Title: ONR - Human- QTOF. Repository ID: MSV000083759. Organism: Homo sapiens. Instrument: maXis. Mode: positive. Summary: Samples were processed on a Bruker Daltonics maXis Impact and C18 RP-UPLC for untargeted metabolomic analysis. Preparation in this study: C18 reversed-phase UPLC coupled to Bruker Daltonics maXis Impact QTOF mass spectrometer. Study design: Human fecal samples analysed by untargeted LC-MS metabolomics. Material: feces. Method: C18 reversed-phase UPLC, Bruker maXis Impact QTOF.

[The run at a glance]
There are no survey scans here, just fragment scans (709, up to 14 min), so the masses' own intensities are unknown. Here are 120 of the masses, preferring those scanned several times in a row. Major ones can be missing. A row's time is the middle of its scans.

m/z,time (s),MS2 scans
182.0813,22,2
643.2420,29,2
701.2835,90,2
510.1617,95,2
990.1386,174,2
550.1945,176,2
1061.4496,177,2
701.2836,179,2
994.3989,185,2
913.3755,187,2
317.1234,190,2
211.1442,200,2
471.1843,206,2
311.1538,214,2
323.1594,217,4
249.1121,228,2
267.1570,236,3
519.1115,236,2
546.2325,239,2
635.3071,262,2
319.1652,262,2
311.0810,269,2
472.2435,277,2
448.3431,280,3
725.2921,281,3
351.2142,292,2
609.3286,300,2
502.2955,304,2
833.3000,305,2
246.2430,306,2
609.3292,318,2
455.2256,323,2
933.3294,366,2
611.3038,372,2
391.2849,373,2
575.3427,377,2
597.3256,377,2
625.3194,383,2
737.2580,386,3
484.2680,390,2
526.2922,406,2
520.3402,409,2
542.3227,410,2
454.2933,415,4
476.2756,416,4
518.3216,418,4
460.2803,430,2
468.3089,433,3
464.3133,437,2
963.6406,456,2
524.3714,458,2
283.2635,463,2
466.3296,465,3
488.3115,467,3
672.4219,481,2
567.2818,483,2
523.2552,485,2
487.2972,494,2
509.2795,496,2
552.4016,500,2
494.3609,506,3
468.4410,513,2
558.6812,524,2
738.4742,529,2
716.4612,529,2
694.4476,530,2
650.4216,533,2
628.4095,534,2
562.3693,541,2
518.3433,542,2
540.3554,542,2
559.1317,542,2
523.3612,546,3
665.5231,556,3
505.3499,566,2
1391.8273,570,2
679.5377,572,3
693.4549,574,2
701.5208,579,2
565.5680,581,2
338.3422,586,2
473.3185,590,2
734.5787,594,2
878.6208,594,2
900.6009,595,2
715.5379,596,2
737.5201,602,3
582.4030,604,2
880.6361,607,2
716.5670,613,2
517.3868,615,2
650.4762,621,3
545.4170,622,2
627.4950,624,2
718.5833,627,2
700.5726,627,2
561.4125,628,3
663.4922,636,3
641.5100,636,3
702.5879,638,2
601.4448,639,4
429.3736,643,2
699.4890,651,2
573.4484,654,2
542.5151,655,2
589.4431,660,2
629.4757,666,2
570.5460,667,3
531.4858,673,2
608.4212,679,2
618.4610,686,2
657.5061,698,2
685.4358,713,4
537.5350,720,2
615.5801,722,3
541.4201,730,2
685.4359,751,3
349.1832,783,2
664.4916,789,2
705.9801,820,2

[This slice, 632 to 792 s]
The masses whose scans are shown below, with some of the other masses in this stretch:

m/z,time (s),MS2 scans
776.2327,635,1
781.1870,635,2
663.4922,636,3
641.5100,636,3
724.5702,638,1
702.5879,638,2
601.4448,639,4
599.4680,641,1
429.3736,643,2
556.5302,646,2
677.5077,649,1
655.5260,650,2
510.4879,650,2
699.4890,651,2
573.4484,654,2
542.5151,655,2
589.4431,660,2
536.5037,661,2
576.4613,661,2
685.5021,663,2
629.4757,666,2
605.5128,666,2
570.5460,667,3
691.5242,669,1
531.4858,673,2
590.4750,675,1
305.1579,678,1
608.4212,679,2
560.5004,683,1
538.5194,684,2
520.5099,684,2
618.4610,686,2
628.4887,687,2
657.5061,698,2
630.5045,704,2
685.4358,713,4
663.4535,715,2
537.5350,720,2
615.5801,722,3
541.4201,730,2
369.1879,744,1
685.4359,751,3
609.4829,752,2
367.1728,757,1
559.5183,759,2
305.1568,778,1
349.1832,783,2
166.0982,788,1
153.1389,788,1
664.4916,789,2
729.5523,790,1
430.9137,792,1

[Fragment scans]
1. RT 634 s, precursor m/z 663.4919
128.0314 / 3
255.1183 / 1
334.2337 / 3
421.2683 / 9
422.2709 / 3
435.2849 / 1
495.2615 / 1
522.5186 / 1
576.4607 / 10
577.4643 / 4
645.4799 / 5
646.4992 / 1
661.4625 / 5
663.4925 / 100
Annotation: [M+Na]+ of C36H68N2O7; a weak lead is Topostin D (D640), CCCCCCCCCCCCCC(CC(=O)NCC(=O)NC(CO)C(=O)O)OC(=O)CCCCCCCCCCCC(C)C or something close to it.
Peak assignments:
128.0314 C3H7NNaO3+
255.1183 C8H19N2O7+
421.2683 C21H38N2NaO5+
435.2849 C22H40N2NaO5+
645.4799 C36H66N2NaO6+
663.4925 C36H68N2NaO7+ precursor

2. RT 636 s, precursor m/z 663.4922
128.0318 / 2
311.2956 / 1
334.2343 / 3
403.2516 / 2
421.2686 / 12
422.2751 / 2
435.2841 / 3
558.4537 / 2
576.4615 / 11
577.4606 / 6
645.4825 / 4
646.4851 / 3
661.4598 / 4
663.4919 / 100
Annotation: [M+Na]+ of C36H68N2O7; a weak lead is Topostin D (D640), CCCCCCCCCCCCCC(CC(=O)NCC(=O)NC(CO)C(=O)O)OC(=O)CCCCCCCCCCCC(C)C or something close to it.
Peak assignments:
128.0318 C3H7NNaO3+
311.2956 C20H39O2+
334.2343 C18H33NNaO3+
421.2686 C21H38N2NaO5+
435.2841 C22H40N2NaO5+
558.4537 C35H60NO4+
645.4825 C36H66N2NaO6+
663.4919 C36H68N2NaO7+ precursor

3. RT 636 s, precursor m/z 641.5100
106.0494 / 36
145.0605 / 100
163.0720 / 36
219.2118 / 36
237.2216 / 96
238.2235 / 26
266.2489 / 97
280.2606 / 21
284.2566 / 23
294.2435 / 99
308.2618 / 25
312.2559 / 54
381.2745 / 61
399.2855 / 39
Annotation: Comes out with scan 1, and the two masses fit one molecule, C36H68N2O7, as [M+Na]+ there and [M+H]+ here. That would make the ion C36H69N2O7+.
Candidates for C36H68N2O7 [M+H]+, with the chance of each:
Topostin D (D640), CCCCCCCCCCCCCC(CC(=O)NCC(=O)NC(CO)C(=O)O)OC(=O)CCCCCCCCCCCC(C)C 0.21
CC(C)CCCCCCCCCCCC(=O)OC(CCCCCCCCCCC(C)C)CC(=O)NCC(=O)NC(CO)C(=O)O 0.20
NAGlySer 15:0/16:0, CCCCCCCCCCCCCCC(=O)OC(CCCCCCCC)CCCCCCC(=O)NCC(=O)NC(CO)C(=O)O 0.13
not listed 0.46
Peak assignments:
106.0494 C3H8NO3+
145.0605 C5H9N2O3+
163.0720 C5H11N2O4+
219.2118 C16H27+
237.2216 C16H29O+
266.2489 C17H32NO+
294.2435 C18H32NO2+
312.2559 C21H32N2+•
381.2745 C21H37N2O4+
399.2855 C21H39N2O5+

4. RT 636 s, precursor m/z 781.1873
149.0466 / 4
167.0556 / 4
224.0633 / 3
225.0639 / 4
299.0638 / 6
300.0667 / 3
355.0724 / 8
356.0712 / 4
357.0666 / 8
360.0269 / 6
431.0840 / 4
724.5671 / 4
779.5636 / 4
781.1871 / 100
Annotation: Likely siloxane background ion. A better scan would help confirm this.

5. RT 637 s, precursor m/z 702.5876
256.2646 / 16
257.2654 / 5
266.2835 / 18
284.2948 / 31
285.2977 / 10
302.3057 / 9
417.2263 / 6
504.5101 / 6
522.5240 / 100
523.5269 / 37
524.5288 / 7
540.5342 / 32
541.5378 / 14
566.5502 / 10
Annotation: Tentatively the lipid HexCer 34:0;O2 (C40H79NO8, [M+H]+).
Peak assignments:
256.2646 C16H34NO+
266.2835 C18H36N+
284.2948 C18H38NO+
302.3057 C18H40NO2+
522.5240 C34H68NO2+
540.5342 C34H70NO3+
566.5502 C36H72NO3+

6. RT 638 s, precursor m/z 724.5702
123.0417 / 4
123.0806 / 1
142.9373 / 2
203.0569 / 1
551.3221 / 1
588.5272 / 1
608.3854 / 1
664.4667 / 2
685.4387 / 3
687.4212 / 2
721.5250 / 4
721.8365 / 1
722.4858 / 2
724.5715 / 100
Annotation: Elutes with scan 5, and together they fit one molecule, C40H79NO8, as [M+H]+ there and [M+Na]+ here. That would make the ion C40H79NNaO8+.

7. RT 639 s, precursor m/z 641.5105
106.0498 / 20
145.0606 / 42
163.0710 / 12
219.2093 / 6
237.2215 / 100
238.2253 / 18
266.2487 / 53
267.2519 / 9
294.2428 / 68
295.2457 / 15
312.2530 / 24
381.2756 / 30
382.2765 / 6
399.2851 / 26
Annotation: Comes out with scan 1, and together they fit one molecule, C36H68N2O7, as [M+Na]+ there and [M+H]+ here. The ion is then C36H69N2O7+.
Candidates for C36H68N2O7 [M+H]+, with the chance of each:
Topostin D (D640), CCCCCCCCCCCCCC(CC(=O)NCC(=O)NC(CO)C(=O)O)OC(=O)CCCCCCCCCCCC(C)C 0.21
CC(C)CCCCCCCCCCCC(=O)OC(CCCCCCCCCCC(C)C)CC(=O)NCC(=O)NC(CO)C(=O)O 0.20
NAGlySer 15:0/16:0, CCCCCCCCCCCCCCC(=O)OC(CCCCCCCC)CCCCCCC(=O)NCC(=O)NC(CO)C(=O)O 0.13
not listed 0.46
Peak assignments:
106.0498 C3H8NO3+
145.0606 C5H9N2O3+
163.0710 C5H11N2O4+
237.2215 C16H29O+
266.2487 C17H32NO+
294.2428 C18H32NO2+
312.2530 C18H34NO3+
381.2756 C21H37N2O4+
399.2851 C21H39N2O5+

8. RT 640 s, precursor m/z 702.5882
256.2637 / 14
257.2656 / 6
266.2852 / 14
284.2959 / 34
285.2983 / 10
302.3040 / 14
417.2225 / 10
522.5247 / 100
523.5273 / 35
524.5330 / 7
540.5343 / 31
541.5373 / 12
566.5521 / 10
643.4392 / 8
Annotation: Tentatively the lipid HexCer 34:0;O2 (C40H79NO8, [M+H]+).
Peak assignments:
256.2637 C16H34NO+
266.2852 C18H36N+
284.2959 C18H38NO+
522.5247 C34H68NO2+
540.5343 C34H70NO3+
566.5521 C36H72NO3+

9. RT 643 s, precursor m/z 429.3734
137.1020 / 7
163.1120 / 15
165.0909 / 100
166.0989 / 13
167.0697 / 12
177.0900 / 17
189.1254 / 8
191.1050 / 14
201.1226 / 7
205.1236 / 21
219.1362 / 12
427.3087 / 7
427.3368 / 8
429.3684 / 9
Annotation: Ion formula C29H49O2+; adduct and structure open. A better scan would help confirm this.
Candidates for C29H48O2 [M+H]+, with the chance of each:
Cc1c(C)c2c(c(C)c1O)CCC(C)(C=CCC(C)CCCC(C)CCCC(C)C)O2 0.23
not listed 0.77
Peak assignments:
163.1120 C11H15O+
165.0909 C10H13O2+
166.0989 C10H14O2+•
429.3684 C29H49O2+ precursor

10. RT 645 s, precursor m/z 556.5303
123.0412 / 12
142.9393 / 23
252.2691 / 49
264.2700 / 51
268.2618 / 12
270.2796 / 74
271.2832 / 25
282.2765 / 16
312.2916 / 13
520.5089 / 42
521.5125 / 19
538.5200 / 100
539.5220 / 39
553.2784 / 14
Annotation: Best ion formula, uncertain: C34H70NO4+. A better scan would help confirm this.
Peak assignments:
252.2691 C17H34N+
270.2796 C17H36NO+
520.5089 C34H66NO2+
538.5200 C34H68NO3+

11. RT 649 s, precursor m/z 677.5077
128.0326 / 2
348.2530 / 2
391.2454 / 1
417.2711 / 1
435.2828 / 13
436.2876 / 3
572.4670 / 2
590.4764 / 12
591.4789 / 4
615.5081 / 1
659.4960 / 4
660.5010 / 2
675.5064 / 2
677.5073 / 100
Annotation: Ion C37H70N2NaO7+, likely [M+Na]+ of C37H70N2O7; structure open. Likely class: Carboxylic acids and derivatives.
Candidates for C37H70N2O7 [M+Na]+, with the chance of each:
CC(C)CCCCCCCCCCCC(=O)OC(CCCCCCCCCCCC(C)C)CC(=O)NCC(=O)NC(CO)C(=O)O 0.48
NAGlySer 15:0/17:0, CCCCCCCCCCCCCCC(=O)OC(CCCCCCCC)CCCCCCCC(=O)NCC(=O)NC(CO)C(=O)O 0.07
CCCC(C)CCCCCCCCCC(CC(=O)NCC(=O)NC(CO)C(=O)O)OC(=O)CCCCCCCCCCCC(C)C 0.05
not listed 0.40
Peak assignments:
128.0326 C3H7NNaO3+
348.2530 C21H34NO3+
417.2711 C22H38N2NaO4+
435.2828 C22H40N2NaO5+
615.5081 C36H68N2NaO4+
659.4960 C37H68N2NaO6+
677.5073 C37H70N2NaO7+ precursor

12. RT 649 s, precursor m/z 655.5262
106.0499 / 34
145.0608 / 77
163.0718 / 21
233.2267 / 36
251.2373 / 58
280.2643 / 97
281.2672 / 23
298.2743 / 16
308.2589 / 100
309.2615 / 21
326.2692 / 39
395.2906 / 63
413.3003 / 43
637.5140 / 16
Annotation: Elutes with scan 11, and the two masses fit one molecule, C37H70N2O7, as [M+Na]+ there and [M+H]+ here. So this ion is probably C37H71N2O7+.
Candidates for C37H70N2O7 [M+H]+, with the chance of each:
CC(C)CCCCCCCCCCCC(=O)OC(CCCCCCCCCCCC(C)C)CC(=O)NCC(=O)NC(CO)C(=O)O 0.49
NAGlySer 15:0/17:0, CCCCCCCCCCCCCCC(=O)OC(CCCCCCCC)CCCCCCCC(=O)NCC(=O)NC(CO)C(=O)O 0.05
not listed 0.46
Peak assignments:
106.0499 C3H8NO3+
145.0608 C5H9N2O3+
163.0718 C5H11N2O4+
233.2267 C17H29+
251.2373 C17H31O+
280.2643 C18H34NO+
298.2743 C18H36NO2+
308.2589 C19H34NO2+
326.2692 C19H36NO3+
395.2906 C22H39N2O4+
413.3003 C22H41N2O5+
637.5140 C37H69N2O6+

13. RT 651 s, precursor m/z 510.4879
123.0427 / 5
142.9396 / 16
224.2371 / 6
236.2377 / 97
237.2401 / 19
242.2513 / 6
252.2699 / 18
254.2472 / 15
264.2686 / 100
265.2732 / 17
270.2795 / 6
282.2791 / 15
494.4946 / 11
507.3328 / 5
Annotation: Fragments are those of a ceramide. Mass fits Cer 32:1;O2, C32H63NO3, as [M+H]+.
Peak assignments:
224.2371 C15H30N+
236.2377 C16H30N+
254.2472 C16H32NO+
264.2686 C18H34N+
270.2795 C17H36NO+
282.2791 C18H36NO+

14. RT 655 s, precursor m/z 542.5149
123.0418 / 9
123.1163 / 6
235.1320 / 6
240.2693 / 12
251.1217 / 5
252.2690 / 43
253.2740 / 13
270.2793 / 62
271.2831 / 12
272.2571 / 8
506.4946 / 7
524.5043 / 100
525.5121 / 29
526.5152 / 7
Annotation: Ion C33H68NO4+, likely [M+H]+ of C33H67NO4; structure open. Likely class: Sphingolipids.
Peak assignments:
123.1163 C9H15+
240.2693 C16H34N+
252.2690 C17H34N+
270.2793 C17H36NO+
506.4946 C33H64NO2+
524.5043 C33H66NO3+

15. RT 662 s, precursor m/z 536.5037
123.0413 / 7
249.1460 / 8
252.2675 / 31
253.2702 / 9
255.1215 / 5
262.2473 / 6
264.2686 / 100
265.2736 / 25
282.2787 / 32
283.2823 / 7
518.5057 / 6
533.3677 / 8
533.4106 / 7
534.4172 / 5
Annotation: ceramide; Cer 18:1;O2/16:1; C34H65NO3; [M+H]+. Double-bond positions are not determined.
Peak assignments:
264.2686 C18H34N+
282.2787 C18H36NO+

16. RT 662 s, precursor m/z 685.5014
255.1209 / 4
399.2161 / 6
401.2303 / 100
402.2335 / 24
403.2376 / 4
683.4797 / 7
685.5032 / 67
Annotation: Best ion formula, uncertain: C40H70NaO7+.
Peak assignments:
255.1209 C11H20NaO5+
401.2303 C22H34NaO5+
685.5032 C40H70NaO7+ precursor

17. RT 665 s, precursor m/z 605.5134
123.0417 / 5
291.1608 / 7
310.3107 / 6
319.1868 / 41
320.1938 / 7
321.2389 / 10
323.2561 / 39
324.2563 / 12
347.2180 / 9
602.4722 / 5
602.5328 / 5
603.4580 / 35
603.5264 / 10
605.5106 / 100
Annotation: Best ion formula, uncertain: C36H70NaO5+. This ion alone may not settle the call.

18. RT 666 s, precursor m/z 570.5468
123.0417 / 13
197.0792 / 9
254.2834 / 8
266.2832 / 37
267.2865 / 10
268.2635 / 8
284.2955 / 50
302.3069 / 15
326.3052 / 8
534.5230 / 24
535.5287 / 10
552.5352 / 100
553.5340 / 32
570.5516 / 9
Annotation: Tentatively the lipid Cer 35:0;O3 (C35H71NO4, [M+H]+).
Peak assignments:
254.2834 C17H36N+
268.2635 C17H34NO+
284.2955 C18H38NO+
326.3052 C20H40NO2+
534.5230 C35H68NO2+
552.5352 C35H70NO3+
570.5516 C35H72NO4+ precursor

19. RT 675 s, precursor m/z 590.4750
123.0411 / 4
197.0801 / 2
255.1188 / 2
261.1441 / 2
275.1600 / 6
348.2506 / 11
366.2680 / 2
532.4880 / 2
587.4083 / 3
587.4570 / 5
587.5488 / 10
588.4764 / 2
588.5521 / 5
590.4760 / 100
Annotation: Ion formula C34H65NNaO5+; adduct and structure open. This ion alone may not settle the call.

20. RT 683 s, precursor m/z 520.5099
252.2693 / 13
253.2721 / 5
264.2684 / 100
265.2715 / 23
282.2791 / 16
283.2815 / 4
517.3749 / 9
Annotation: ceramide; Cer 18:1;O2/16:0; C34H67NO3; [M+H-H2O]+. Double-bond positions are not determined.
Peak assignments:
252.2693 C17H34N+
264.2684 C18H34N+
282.2791 C18H36NO+

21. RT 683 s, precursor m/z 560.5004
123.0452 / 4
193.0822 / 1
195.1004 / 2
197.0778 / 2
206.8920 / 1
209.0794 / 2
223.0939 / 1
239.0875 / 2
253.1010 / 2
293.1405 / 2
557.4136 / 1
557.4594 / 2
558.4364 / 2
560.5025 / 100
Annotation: Ion formula C34H67NNaO3+; adduct and structure open. This ion alone may not settle the call.

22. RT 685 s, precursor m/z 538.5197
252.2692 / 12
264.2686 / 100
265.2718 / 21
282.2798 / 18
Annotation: Appears at about the same time as scan 20, and together they fit one molecule, C34H67NO3, as [M+H-H2O]+ there and [M+H]+ here. [M+H]+ of Cer 18:1;O2/16:0, C34H67NO3 (rule-based lipid annotation).
Peak assignments:
252.2692 C17H34N+
264.2686 C18H34N+
282.2798 C18H36NO+

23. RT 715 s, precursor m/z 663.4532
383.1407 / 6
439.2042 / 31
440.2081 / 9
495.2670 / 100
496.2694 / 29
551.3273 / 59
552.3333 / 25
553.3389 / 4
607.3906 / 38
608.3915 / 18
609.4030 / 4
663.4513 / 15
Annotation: Level 2: Tris(2,4-di-tert-butylphenyl)phosphate | C42H63O4P | [M+H]+ | c1cc(OP(=O)(Oc2ccc(C(C)(C)C)cc2C(C)(C)C)Oc2ccc(C(C)(C)C)cc2C(C)(C)C)c(C(C)(C)C)cc1C(C)(C)C.
Peak assignments:
383.1407 C22H24O4P+
439.2042 C26H32O4P+
495.2670 C30H40O4P+
551.3273 C34H48O4P+
607.3906 C38H56O4P+
663.4513 C42H64O4P+ precursor

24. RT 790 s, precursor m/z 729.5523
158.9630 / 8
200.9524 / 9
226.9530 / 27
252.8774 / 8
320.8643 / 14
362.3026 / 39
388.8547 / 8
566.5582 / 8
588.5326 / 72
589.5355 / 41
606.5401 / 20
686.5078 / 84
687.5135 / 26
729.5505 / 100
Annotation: Likely the lipid PE-Cer 36:0;O3 (C38H79N2O7P, [M+Na]+).
Peak assignments:
362.3026 C21H41NNaO2+
588.5326 C36H71NNaO3+
686.5078 C36H74NNaO7P+
729.5505 C38H79N2NaO7P+ precursor

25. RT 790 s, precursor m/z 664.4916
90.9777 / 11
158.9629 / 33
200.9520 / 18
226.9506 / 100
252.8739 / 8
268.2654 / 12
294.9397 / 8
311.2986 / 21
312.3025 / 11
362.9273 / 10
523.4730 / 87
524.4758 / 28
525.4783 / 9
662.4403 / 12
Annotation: [M+H]+ of PE 30:0, C35H70NO8P (rule-based lipid annotation).
Peak assignments:
523.4730 C33H63O4+

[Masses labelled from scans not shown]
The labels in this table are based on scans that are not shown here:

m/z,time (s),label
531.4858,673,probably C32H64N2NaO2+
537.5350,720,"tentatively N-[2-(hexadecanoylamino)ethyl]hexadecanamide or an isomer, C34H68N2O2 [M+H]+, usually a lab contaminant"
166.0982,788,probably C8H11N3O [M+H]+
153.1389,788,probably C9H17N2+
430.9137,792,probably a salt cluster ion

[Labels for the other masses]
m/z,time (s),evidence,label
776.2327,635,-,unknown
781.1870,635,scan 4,probably a siloxane background ion
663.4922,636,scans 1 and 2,"tentatively Topostin D (D640) or an isomer, C36H68N2O7 [M+Na]+"
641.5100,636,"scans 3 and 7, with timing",probably [M+H]+ of the molecule that gives 663.4922 (tentatively Topostin D (D640) or an isomer)
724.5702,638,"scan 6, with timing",probably [M+Na]+ of the molecule that gives 702.5879 (tentatively HexCer 34:0;O2)
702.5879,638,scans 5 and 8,"tentatively HexCer 34:0;O2, C40H79NO8 [M+H]+"
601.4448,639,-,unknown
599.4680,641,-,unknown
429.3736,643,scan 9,probably C29H49O2+
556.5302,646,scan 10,tentatively C34H70NO4+
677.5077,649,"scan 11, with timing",probably [M+Na]+ of the molecule that gives 655.5260 (C37H70N2O7)
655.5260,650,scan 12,probably C37H70N2O7 [M+H]+
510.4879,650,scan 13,"Cer 32:1;O2, C32H63NO3 [M+H]+"
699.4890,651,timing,probably [M+2Na-H]+ of the molecule that gives 655.5260 (C37H70N2O7)
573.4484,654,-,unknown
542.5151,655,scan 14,probably C33H67NO4 [M+H]+
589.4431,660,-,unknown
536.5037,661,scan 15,"Cer 18:1;O2/16:1, C34H65NO3 [M+H]+"
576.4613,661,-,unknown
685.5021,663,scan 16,tentatively C40H70NaO7+
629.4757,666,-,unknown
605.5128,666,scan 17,tentatively C36H70NaO5+
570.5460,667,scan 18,"tentatively Cer 35:0;O3, C35H71NO4 [M+H]+"
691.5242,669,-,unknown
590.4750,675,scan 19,probably C34H65NNaO5+
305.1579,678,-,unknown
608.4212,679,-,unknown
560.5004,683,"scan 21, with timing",probably [M+Na]+ of the molecule that gives 538.5194 (Cer 18:1;O2/16:0)
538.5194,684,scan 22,"Cer 18:1;O2/16:0, C34H67NO3 [M+H]+"
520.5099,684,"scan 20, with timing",probably [M+H-H2O]+ of the molecule that gives 538.5194 (Cer 18:1;O2/16:0)
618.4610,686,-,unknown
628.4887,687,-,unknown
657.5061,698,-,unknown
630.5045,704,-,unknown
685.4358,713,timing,"probably [M+Na]+ of the molecule that gives 663.4535 (putatively Tris(2,4-di-tert-butylphenyl)phosphate), usually a lab contaminant"
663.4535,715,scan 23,"putatively Tris(2,4-di-tert-butylphenyl)phosphate, C42H63O4P [M+H]+, usually a lab contaminant"
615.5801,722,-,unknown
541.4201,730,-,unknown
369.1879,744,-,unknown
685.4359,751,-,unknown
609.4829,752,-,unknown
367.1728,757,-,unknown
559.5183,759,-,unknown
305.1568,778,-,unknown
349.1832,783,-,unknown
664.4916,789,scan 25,"PE 30:0, C35H70NO8P [M+H]+"
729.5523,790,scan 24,"likely PE-Cer 36:0;O3, C38H79N2O7P [M+Na]+"

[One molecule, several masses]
- At 636 s, 2 masses probably come from one molecule, tentatively Topostin D (D640) or an isomer (C36H68N2O7): 663.4922 [M+Na]+ and 641.5100 [M+H]+.
- At 638 s, 2 masses probably come from one molecule, tentatively HexCer 34:0;O2 (C40H79NO8): 702.5879 [M+H]+ and 724.5702 [M+Na]+.
- At 650 s, 3 masses probably come from one molecule, C37H70N2O7: 655.5260 [M+H]+, 677.5077 [M+Na]+ and 699.4890 [M+2Na-H]+.
- At 684 s, 3 masses probably come from one molecule, Cer 18:1;O2/16:0 (C34H67NO3): 538.5194 [M+H]+, 560.5004 [M+Na]+ and 520.5099 [M+H-H2O]+.
- At 715 s, 2 masses probably come from one molecule, putatively Tris(2,4-di-tert-butylphenyl)phosphate (C42H63O4P), usually a lab contaminant: 663.4535 [M+H]+ and 685.4358 [M+Na]+.